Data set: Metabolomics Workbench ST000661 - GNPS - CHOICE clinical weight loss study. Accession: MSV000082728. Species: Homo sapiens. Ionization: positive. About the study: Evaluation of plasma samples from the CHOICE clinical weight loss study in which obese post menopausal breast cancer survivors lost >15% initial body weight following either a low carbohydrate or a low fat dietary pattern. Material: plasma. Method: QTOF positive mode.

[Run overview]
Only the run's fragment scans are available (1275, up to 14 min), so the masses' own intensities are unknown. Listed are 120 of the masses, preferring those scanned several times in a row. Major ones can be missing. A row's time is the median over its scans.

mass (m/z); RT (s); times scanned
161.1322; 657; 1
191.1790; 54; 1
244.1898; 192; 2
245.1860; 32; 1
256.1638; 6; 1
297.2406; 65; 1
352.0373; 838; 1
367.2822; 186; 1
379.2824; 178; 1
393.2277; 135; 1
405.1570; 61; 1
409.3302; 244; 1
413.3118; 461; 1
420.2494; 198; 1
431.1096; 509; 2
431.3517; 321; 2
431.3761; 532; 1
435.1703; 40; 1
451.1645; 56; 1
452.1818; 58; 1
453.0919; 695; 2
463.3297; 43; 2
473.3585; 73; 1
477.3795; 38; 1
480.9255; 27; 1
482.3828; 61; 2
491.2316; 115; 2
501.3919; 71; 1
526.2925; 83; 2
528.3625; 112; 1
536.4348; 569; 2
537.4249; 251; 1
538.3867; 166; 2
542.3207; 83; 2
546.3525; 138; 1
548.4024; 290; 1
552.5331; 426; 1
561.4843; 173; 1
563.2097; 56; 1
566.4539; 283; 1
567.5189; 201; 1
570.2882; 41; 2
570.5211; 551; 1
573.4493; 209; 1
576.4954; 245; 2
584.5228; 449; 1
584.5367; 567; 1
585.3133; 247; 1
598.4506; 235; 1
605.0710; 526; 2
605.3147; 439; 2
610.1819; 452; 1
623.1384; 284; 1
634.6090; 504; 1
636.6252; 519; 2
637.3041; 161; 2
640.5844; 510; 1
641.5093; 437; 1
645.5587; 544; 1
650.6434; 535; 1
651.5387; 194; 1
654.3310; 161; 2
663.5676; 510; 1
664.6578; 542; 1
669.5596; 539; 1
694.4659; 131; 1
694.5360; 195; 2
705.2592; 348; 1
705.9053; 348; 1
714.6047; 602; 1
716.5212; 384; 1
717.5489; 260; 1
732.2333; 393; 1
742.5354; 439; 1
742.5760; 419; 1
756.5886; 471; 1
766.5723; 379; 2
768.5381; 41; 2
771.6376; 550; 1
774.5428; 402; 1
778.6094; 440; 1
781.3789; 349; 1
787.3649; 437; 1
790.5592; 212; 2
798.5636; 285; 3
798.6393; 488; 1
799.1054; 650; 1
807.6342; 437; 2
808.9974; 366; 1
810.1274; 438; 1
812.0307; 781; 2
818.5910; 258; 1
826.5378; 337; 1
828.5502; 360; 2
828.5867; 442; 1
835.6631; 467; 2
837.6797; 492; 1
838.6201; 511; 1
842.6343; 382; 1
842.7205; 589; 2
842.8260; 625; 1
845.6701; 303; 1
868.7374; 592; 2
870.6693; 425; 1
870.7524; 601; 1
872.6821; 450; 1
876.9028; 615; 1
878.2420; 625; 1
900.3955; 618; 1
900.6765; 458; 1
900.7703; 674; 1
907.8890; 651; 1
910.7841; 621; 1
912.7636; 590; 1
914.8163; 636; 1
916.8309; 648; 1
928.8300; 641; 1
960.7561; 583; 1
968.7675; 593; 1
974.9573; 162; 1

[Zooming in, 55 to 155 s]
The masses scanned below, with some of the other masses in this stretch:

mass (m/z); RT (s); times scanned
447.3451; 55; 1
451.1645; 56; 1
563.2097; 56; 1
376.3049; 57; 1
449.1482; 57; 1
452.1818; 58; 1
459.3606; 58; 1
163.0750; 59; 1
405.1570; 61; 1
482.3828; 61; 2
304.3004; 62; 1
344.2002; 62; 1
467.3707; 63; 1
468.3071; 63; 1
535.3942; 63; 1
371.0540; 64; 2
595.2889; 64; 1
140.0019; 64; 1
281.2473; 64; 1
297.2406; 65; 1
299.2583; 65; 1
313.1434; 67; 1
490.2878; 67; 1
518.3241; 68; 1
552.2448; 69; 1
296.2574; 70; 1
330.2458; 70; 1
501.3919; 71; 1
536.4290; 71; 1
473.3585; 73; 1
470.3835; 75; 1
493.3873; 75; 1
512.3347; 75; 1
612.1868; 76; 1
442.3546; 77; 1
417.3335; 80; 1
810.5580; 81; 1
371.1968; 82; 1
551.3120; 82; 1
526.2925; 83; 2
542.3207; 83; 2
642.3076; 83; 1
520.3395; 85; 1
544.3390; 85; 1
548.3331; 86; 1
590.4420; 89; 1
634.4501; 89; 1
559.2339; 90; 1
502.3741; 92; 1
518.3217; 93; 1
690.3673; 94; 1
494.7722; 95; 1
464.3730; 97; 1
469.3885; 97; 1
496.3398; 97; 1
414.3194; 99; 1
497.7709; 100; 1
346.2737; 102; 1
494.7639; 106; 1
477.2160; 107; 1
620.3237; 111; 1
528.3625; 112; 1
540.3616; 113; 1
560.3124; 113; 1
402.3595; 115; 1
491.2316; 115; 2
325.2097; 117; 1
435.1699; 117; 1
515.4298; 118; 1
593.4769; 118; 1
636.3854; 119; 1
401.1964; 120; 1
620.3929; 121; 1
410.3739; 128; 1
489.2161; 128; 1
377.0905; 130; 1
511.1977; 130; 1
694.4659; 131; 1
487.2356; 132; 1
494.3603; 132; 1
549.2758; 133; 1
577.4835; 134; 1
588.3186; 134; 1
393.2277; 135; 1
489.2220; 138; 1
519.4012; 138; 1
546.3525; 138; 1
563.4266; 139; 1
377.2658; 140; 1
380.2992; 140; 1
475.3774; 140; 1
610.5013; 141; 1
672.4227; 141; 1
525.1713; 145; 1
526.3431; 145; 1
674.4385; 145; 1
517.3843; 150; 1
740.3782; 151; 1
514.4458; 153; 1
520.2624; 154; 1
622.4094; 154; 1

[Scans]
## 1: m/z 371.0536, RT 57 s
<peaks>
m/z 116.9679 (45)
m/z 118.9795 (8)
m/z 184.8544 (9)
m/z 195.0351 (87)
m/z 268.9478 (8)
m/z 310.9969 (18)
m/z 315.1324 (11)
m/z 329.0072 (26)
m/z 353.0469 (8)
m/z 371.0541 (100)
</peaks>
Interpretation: Reads as metal adduct ion. Confidence 0.78.

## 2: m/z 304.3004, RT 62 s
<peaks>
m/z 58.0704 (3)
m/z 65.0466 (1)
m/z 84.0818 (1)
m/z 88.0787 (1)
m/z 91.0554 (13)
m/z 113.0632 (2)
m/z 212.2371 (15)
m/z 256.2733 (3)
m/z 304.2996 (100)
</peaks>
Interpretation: The ion is C21H38N+. A better scan would help confirm this.

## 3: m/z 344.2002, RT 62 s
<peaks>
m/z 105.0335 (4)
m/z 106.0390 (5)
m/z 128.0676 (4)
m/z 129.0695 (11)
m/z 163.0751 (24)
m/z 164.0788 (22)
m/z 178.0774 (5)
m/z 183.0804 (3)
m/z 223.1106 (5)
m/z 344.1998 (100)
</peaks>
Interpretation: Tentative composition C24H26NO+.

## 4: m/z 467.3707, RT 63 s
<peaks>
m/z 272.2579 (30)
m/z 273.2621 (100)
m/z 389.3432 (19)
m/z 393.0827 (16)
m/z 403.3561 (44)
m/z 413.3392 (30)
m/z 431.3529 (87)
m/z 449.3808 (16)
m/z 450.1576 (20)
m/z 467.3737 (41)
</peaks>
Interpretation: Tentative composition C28H51O5+. A better scan would help confirm this.

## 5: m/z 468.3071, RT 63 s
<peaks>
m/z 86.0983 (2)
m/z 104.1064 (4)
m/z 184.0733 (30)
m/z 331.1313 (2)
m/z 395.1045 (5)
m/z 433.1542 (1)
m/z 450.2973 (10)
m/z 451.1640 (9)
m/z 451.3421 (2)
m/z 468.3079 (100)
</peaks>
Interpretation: [M+H]+ of LPC 14:0, C22H46NO7P (rule-based lipid annotation).
Annotated peaks: 104.1064 C5H14NO+ | 184.0733 C5H15NO4P+ | 450.2973 C22H45NO6P+ | 468.3079 C22H47NO7P+ (precursor)

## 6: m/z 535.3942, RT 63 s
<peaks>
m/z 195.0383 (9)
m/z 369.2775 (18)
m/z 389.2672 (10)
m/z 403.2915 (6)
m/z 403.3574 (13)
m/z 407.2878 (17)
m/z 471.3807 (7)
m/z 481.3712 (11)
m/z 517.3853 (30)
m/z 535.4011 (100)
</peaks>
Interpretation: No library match. No formula scored well. Losses from the precursor: H2O to 517.3853, CH2O2 + H2O to 471.3807.

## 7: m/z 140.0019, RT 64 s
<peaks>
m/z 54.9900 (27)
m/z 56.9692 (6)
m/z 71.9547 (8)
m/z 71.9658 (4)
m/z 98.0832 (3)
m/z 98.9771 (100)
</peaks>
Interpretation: Reads as inorganic or metal-containing ion. Confidence 0.80.

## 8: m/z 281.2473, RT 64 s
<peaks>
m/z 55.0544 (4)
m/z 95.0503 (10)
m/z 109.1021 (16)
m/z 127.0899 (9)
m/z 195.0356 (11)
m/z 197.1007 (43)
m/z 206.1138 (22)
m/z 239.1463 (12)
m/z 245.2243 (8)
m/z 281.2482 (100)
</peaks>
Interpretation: Tentative composition C18H33O2+.

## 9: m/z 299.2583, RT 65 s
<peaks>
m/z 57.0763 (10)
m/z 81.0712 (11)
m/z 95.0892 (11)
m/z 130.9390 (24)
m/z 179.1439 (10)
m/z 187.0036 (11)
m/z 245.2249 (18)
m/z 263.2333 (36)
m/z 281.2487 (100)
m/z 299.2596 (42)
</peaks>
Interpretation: Tentative composition C18H35O3+. A better scan would help confirm this.

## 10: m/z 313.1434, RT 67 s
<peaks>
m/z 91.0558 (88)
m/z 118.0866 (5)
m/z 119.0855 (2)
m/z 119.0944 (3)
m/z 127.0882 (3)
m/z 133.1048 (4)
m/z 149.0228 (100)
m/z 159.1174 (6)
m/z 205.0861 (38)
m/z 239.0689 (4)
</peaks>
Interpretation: Tentatively Benzyl butyl phthalate, CCCCOC(=O)c1ccccc1C(=O)OCc1ccccc1 or a related isomer (C19H20O4, [M+H]+). Confidence 0.56. Likely class: Benzene and substituted derivatives.
Annotated peaks: 149.0228 C8H5O3+ | 159.1174 C12H15+ | 205.0861 C12H13O3+

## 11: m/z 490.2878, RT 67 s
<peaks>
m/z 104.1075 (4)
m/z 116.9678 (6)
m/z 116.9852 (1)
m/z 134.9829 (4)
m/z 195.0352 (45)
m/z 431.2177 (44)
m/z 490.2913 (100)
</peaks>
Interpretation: Appears at about the same time as scan 5, and the two masses fit one molecule, C22H46NO7P, as [M+H]+ there and [M+Na]+ here. So this ion is probably C22H46NNaO7P+.

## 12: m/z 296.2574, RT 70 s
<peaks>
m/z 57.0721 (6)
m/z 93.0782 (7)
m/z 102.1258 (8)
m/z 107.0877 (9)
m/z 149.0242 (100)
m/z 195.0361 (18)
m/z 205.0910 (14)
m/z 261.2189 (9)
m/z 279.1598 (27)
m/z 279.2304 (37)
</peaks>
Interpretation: Tentative composition C18H34NO2+. Much of the strong signal is not assigned to this ion.

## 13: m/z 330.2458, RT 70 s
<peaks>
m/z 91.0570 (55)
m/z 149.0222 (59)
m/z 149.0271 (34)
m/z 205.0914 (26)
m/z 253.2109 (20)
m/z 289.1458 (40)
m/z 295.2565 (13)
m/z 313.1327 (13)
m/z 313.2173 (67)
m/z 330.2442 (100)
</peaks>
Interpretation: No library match. No formula scored well.

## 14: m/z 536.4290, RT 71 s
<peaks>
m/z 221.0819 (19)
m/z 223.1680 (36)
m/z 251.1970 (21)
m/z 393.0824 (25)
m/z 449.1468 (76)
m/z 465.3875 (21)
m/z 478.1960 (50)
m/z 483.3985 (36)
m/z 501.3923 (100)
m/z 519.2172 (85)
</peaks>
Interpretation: Tentative composition C32H58NO5+. A better scan would help confirm this.

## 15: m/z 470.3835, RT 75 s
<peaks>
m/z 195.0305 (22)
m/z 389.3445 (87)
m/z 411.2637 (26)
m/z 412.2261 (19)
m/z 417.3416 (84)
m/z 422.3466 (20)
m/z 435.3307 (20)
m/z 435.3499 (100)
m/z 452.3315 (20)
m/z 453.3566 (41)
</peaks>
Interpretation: Tentative composition C27H52NO5+. A better scan would help confirm this.

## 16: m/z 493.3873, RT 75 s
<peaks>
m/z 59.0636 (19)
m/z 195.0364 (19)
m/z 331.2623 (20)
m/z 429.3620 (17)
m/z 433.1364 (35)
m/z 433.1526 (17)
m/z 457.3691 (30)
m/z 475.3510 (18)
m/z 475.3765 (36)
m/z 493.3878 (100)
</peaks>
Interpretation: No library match. No formula scored well. Losses from the precursor: H2O to 475.3765, 2 H2O to 457.3691.

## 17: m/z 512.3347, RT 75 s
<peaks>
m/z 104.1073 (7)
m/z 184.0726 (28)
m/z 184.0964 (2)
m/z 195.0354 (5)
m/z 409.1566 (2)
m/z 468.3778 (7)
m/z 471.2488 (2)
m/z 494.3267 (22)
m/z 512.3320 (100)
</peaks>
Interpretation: A weak lead: LPC 16:0;O, C24H50NO8P, [M+H]+. Confidence 0.95.
Annotated peaks: 104.1073 C5H14NO+ | 184.0726 C5H15NO4P+ | 184.0964 C9H14NO3+ | 494.3267 C24H49NO7P+ | 512.3320 C24H51NO8P+ (precursor)

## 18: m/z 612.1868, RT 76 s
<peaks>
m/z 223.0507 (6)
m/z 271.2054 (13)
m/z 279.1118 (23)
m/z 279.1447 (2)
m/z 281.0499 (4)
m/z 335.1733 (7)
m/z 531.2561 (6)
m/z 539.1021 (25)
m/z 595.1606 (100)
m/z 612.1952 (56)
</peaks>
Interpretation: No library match. Tentative formulas, best first: C22H34N3O17+ 0.64. Assuming C22H34N3O17+: peaks explained: 595.1606 C22H31N2O17+, 539.1021 C18H23N2O17+, 281.0499 C9H13O10+, 279.1118 C17H15N2O2+, 271.2054 C19H27O+, 223.0507 C13H7N2O2+. Losses from the precursor: NH3 to 595.1606.

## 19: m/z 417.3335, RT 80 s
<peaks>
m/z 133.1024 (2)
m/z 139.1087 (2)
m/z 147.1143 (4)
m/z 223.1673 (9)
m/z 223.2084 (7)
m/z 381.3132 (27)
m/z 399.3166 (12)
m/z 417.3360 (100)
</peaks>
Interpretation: Tentative composition C27H45O3+. A better scan would help confirm this.

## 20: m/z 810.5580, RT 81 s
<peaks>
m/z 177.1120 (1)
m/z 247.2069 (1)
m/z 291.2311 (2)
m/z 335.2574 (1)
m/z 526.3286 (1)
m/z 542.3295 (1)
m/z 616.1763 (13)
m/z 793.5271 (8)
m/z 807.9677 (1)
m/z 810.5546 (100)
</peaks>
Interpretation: C41H80NO14+; most likely C41H76O14 as [M+NH4]+. No structure assigned.

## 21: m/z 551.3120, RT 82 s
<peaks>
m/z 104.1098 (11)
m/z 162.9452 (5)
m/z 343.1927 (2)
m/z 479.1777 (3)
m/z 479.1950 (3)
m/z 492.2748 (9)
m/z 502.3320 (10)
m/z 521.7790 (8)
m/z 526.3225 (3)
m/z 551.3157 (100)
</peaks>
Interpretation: Tentative composition C30H48O7P+. Another ion of the same compound would help confirm this.

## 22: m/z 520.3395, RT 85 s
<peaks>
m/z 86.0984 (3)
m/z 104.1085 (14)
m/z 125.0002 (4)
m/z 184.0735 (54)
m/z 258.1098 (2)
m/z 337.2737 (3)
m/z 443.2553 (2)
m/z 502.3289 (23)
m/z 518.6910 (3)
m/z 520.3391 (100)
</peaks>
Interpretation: lysophosphatidylcholine; LPC 18:2; C26H50NO7P; [M+H]+.
Annotated peaks: 125.0002 C2H6O4P+ | 184.0735 C5H15NO4P+ | 337.2737 C21H37O3+ | 502.3289 C26H49NO6P+ | 520.3391 C26H51NO7P+ (precursor)

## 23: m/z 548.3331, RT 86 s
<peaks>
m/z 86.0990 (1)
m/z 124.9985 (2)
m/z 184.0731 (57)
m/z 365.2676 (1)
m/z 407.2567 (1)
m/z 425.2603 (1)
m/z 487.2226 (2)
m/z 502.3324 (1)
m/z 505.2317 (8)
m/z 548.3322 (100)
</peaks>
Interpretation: C27H51NO8P+; most likely C27H50NO8P as [M+H]+. No structure assigned. Confidence 0.70.
Annotated peaks: 184.0731 C5H15NO4P+ | 548.3322 C27H51NO8P+ (precursor)

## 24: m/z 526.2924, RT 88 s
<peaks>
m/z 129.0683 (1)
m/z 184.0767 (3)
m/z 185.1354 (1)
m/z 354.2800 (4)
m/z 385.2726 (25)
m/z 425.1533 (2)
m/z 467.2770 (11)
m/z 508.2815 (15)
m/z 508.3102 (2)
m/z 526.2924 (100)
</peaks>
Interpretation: The ion is C27H45NO7P+.

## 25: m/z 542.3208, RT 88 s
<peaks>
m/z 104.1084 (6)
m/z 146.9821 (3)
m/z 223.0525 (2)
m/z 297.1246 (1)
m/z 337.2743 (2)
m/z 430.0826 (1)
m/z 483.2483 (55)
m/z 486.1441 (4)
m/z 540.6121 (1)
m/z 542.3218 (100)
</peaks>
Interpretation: Comes out with scan 22, and the two masses fit one molecule, C26H50NO7P, as [M+H]+ there and [M+Na]+ here. So this ion is probably C26H50NNaO7P+.
Annotated peaks: 146.9821 C2H5NaO4P+ | 337.2743 C21H37O3+ | 483.2483 C23H41NaO7P+ | 542.3218 C26H50NNaO7P+ (precursor)

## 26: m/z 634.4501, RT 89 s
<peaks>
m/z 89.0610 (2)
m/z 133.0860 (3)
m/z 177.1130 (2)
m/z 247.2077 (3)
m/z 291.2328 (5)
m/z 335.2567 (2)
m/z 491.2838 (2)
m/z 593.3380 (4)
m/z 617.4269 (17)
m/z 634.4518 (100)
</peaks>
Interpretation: [M+NH4]+ of C33H60O10, probably Nonoxynol-9, CCCCCCCCCc1ccc(OCCOCCOCCOCCOCCOCCOCCOCCOCCO)cc1. Confidence 0.76.
Ranked candidates for C33H60O10 [M+NH4]+: Nonoxynol-9, CCCCCCCCCc1ccc(OCCOCCOCCOCCOCCOCCOCCOCCOCCO)cc1 (76%) | something else (24%)
Annotated peaks: 133.0860 C6H13O3+ | 177.1130 C8H17O4+ | 291.2328 C19H31O2+ | 335.2567 C21H35O3+ | 491.2838 C24H43O10+ | 617.4269 C33H61O10+ | 634.4518 C33H64NO10+ (precursor)

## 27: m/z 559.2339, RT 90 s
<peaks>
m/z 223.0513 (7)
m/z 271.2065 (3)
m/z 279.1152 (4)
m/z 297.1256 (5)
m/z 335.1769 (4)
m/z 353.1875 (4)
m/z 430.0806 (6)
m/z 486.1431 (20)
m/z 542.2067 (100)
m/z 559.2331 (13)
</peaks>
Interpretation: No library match. Tentative formulas, best first: C34H31N4O4+ 0.29. Losses from the precursor: NH3 to 542.2067.

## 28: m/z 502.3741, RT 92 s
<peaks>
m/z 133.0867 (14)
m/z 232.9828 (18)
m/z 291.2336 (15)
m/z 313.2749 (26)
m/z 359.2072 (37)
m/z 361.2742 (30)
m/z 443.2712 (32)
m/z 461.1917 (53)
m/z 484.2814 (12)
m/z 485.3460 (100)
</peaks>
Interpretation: [M+NH4]+ of C27H48O7; best candidate, uncertain: CCCCCCCCCc1ccc(OCCOCCOCCOCCOCCOCCO)cc1. Confidence 0.56.
Ranked candidates for C27H48O7 [M+NH4]+: CCCCCCCCCc1ccc(OCCOCCOCCOCCOCCOCCO)cc1 (56%) | CCCCCCCCCc1ccccc1OCCOCCOCCOCCOCCOCCO (5%) | something else (39%)
Annotated peaks: 313.2749 C19H37O3+ | 359.2072 C18H31O7+ | 485.3460 C27H49O7+

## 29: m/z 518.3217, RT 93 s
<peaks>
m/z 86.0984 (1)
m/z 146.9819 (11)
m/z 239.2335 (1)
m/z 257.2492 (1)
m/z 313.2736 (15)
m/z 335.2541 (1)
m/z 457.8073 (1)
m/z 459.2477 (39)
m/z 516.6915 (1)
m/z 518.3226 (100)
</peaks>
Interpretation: A weak lead: LPC 16:0, C24H50NO7P, [M+Na]+. Confidence 0.64.
Annotated peaks: 146.9819 C2H5NaO4P+ | 313.2736 C19H37O3+ | 459.2477 C21H41NaO7P+ | 518.3226 C24H50NNaO7P+ (precursor)

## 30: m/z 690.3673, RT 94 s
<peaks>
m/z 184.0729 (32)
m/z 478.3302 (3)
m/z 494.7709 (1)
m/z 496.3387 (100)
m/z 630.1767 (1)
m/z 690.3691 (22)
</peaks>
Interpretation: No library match. Tentative formulas, best first: C33H56NO14+ 0.30.

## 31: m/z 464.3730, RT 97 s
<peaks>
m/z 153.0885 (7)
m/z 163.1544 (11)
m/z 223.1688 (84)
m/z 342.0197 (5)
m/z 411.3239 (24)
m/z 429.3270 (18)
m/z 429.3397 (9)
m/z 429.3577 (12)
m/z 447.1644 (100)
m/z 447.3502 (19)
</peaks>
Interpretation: The ion is C28H50NO4+. A better scan would help confirm this.

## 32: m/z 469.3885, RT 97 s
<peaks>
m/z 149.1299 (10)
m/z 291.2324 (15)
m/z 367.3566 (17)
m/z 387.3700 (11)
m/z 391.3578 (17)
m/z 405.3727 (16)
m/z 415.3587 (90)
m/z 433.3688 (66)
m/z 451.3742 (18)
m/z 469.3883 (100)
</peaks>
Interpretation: C28H53O5+; most likely C28H52O5 as [M+H]+. No structure assigned. Confidence 0.84.
Annotated peaks: 367.3566 C24H47O2+ | 391.3578 C26H47O2+ | 405.3727 C27H49O2+ | 415.3587 C28H47O2+ | 433.3688 C28H49O3+ | 469.3883 C28H53O5+ (precursor)

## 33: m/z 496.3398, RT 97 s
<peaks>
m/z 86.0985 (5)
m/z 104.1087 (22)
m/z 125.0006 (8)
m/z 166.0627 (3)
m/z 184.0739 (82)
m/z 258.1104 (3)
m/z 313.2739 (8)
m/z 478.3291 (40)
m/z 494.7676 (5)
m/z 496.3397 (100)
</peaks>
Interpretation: Elutes with scan 29, and together they fit one molecule, C24H50NO7P, as [M+Na]+ there and [M+H]+ here. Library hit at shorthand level: LPC 16:0 | C24H50NO7P | [M+H]+. (lysophosphatidylcholine).
Annotated peaks: 125.0006 C2H6O4P+ | 166.0627 C5H13NO3P+ | 184.0739 C5H15NO4P+ | 258.1104 C8H21NO6P+ | 313.2739 C19H37O3+ | 478.3291 C24H49NO6P+ | 496.3397 C24H51NO7P+ (precursor)

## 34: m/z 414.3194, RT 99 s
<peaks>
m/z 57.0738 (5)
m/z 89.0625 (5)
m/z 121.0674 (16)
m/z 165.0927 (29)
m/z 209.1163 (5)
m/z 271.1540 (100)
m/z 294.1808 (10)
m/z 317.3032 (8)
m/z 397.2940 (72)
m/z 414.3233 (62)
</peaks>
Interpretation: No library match. Tentative formulas, best first: C23H44NO5+ 0.81. Top candidate: [M+NH4]+ of C23H40O5. Assuming C23H44NO5+: fragments: 397.2940 C23H41O5+, 271.1540 C14H23O5+, 209.1163 C12H17O3+. Losses from the precursor: NH3 to 397.2940.

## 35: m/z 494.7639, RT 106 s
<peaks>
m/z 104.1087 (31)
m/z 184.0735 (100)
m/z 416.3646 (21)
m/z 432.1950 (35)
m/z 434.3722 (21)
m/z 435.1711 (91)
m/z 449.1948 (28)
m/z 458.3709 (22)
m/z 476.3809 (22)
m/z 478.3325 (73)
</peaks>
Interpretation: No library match. No formula scored well.

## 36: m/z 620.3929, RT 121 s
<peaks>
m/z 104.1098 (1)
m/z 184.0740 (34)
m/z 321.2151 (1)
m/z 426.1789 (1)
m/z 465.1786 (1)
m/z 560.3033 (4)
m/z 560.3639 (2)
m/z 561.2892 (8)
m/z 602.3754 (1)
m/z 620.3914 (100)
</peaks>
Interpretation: Tentative composition C31H59NO9P+. Confidence 0.83. Likely class: Glycerophospholipids. A better scan would help confirm this.
Annotated peaks: 184.0740 C5H15NO4P+ | 620.3914 C31H59NO9P+ (precursor)

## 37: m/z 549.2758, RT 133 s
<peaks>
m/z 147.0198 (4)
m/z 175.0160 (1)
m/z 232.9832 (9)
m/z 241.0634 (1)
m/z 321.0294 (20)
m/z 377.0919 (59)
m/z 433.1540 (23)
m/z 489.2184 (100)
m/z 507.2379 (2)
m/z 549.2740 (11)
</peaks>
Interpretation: Tentative composition C35H37N2O4+. Confidence 0.64.
Ranked candidates for C35H36N2O4 [M+H]+: CCCCN(CCC(C)O)c1ccc2c(c1)Oc1cc(C)c(Nc3ccccc3)cc1C21OC(=O)c2ccccc21 (in silico) (13%) | something else (87%)
Annotated peaks: 377.0919 C24H13N2O3+ | 433.1540 C28H21N2O3+ | 489.2184 C32H29N2O3+ | 549.2740 C35H37N2O4+ (precursor)

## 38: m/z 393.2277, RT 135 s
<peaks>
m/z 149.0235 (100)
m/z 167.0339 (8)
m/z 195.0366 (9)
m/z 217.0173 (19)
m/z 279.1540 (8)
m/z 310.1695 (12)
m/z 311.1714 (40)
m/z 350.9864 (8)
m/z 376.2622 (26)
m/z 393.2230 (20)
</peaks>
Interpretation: Tentative composition C22H33O6+. A better scan would help confirm this. Confidence 0.79.
Annotated peaks: 149.0235 C8H5O3+ | 167.0339 C8H7O4+ | 393.2230 C22H33O6+ (precursor)

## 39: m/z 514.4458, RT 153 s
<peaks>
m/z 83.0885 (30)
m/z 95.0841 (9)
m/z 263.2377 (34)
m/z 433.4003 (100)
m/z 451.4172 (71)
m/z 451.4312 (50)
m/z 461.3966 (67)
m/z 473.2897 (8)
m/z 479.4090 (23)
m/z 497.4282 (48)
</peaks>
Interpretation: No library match. No formula scored well. Losses from the precursor: H2O + NH3 to 479.4090.

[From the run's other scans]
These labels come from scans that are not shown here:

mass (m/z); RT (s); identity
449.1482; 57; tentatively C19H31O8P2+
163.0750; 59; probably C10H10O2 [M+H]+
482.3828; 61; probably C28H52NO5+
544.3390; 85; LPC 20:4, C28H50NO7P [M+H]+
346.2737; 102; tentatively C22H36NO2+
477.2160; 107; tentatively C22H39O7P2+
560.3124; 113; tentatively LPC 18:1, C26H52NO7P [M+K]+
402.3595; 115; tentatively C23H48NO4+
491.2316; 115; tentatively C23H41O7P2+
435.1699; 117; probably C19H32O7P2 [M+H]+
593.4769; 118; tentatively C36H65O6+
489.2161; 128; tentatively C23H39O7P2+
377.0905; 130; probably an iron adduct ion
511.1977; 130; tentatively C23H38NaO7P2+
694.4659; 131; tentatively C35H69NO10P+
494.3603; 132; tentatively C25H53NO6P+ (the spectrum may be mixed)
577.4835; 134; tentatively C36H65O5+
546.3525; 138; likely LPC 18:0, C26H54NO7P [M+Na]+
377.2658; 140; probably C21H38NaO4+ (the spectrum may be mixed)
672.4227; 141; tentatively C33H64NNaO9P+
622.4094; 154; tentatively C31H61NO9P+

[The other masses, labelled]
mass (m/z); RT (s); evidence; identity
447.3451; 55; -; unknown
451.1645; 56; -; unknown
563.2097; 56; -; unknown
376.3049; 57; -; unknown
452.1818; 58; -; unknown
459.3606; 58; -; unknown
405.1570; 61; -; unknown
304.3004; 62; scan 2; probably C21H38N+
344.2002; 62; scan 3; tentatively C24H26NO+
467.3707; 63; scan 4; tentatively C28H51O5+
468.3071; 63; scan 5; LPC 14:0, C22H46NO7P [M+H]+
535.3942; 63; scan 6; unknown
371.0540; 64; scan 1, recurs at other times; probably a metal adduct ion (perhaps background, or a peak's tail)
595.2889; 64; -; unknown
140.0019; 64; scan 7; probably an inorganic or metal-containing ion
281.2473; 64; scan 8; tentatively C18H33O2+
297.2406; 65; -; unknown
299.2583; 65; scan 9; tentatively C18H35O3+
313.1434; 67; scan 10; tentatively Benzyl butyl phthalate or an isomer, C19H20O4 [M+H]+, usually a lab contaminant
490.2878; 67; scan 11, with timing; probably [M+Na]+ of the molecule that gives 468.3071 (LPC 14:0)
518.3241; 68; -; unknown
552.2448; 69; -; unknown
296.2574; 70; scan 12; tentatively C18H34NO2+ (the spectrum may be mixed)
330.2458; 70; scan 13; unknown
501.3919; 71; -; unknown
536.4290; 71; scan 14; tentatively C32H58NO5+
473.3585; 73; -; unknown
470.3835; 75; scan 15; tentatively C27H52NO5+
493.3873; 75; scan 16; unknown
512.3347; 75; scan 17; tentatively LPC 16:0;O, C24H50NO8P [M+H]+
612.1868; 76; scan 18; unknown
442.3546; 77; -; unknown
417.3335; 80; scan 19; tentatively C27H45O3+
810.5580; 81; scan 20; probably C41H76O14 [M+NH4]+
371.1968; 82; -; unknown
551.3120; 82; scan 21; tentatively C30H48O7P+
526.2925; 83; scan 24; probably C27H45NO7P+
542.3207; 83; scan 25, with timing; probably [M+Na]+ of the molecule that gives 520.3395 (LPC 18:2)
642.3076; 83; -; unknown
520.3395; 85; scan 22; LPC 18:2, C26H50NO7P [M+H]+
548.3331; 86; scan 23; probably C27H50NO8P [M+H]+
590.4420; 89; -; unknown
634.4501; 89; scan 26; likely Nonoxynol-9, C33H60O10 [M+NH4]+, usually a lab contaminant
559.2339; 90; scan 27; unknown
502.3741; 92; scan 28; tentatively CCCCCCCCCc1ccc(OCCOCCOCCOCCOCCOCCO)cc1, C27H48O7 [M+NH4]+, usually a lab contaminant
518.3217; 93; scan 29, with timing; probably [M+Na]+ of the molecule that gives 496.3398 (putatively LPC 16:0)
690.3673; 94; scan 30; unknown
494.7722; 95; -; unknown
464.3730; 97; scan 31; probably C28H50NO4+
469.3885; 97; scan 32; probably C28H52O5 [M+H]+
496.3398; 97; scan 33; putatively LPC 16:0, C24H50NO7P [M+H]+
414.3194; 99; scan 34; unknown
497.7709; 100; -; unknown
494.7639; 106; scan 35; unknown
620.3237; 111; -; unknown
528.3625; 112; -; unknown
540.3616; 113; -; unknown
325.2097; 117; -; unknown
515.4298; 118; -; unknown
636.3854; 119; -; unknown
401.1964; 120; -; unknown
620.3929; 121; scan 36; tentatively C31H59NO9P+
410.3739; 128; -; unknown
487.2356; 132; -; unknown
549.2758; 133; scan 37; tentatively C35H37N2O4+
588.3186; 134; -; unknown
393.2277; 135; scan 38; tentatively C22H33O6+
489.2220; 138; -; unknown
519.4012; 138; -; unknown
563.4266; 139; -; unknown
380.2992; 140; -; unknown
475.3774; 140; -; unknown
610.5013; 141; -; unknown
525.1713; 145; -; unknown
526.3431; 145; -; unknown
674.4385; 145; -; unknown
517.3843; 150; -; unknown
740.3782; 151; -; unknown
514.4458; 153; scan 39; unknown
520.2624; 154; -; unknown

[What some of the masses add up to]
- At 63 s, 2 masses probably come from one molecule, LPC 14:0 (C22H46NO7P): 468.3071 [M+H]+ and 490.2878 [M+Na]+.
- At 85 s, 2 masses probably come from one molecule, LPC 18:2 (C26H50NO7P): 520.3395 [M+H]+ and 542.3207 [M+Na]+.
- At 97 s, 2 masses probably come from one molecule, putatively LPC 16:0 (C24H50NO7P): 496.3398 [M+H]+ and 518.3217 [M+Na]+.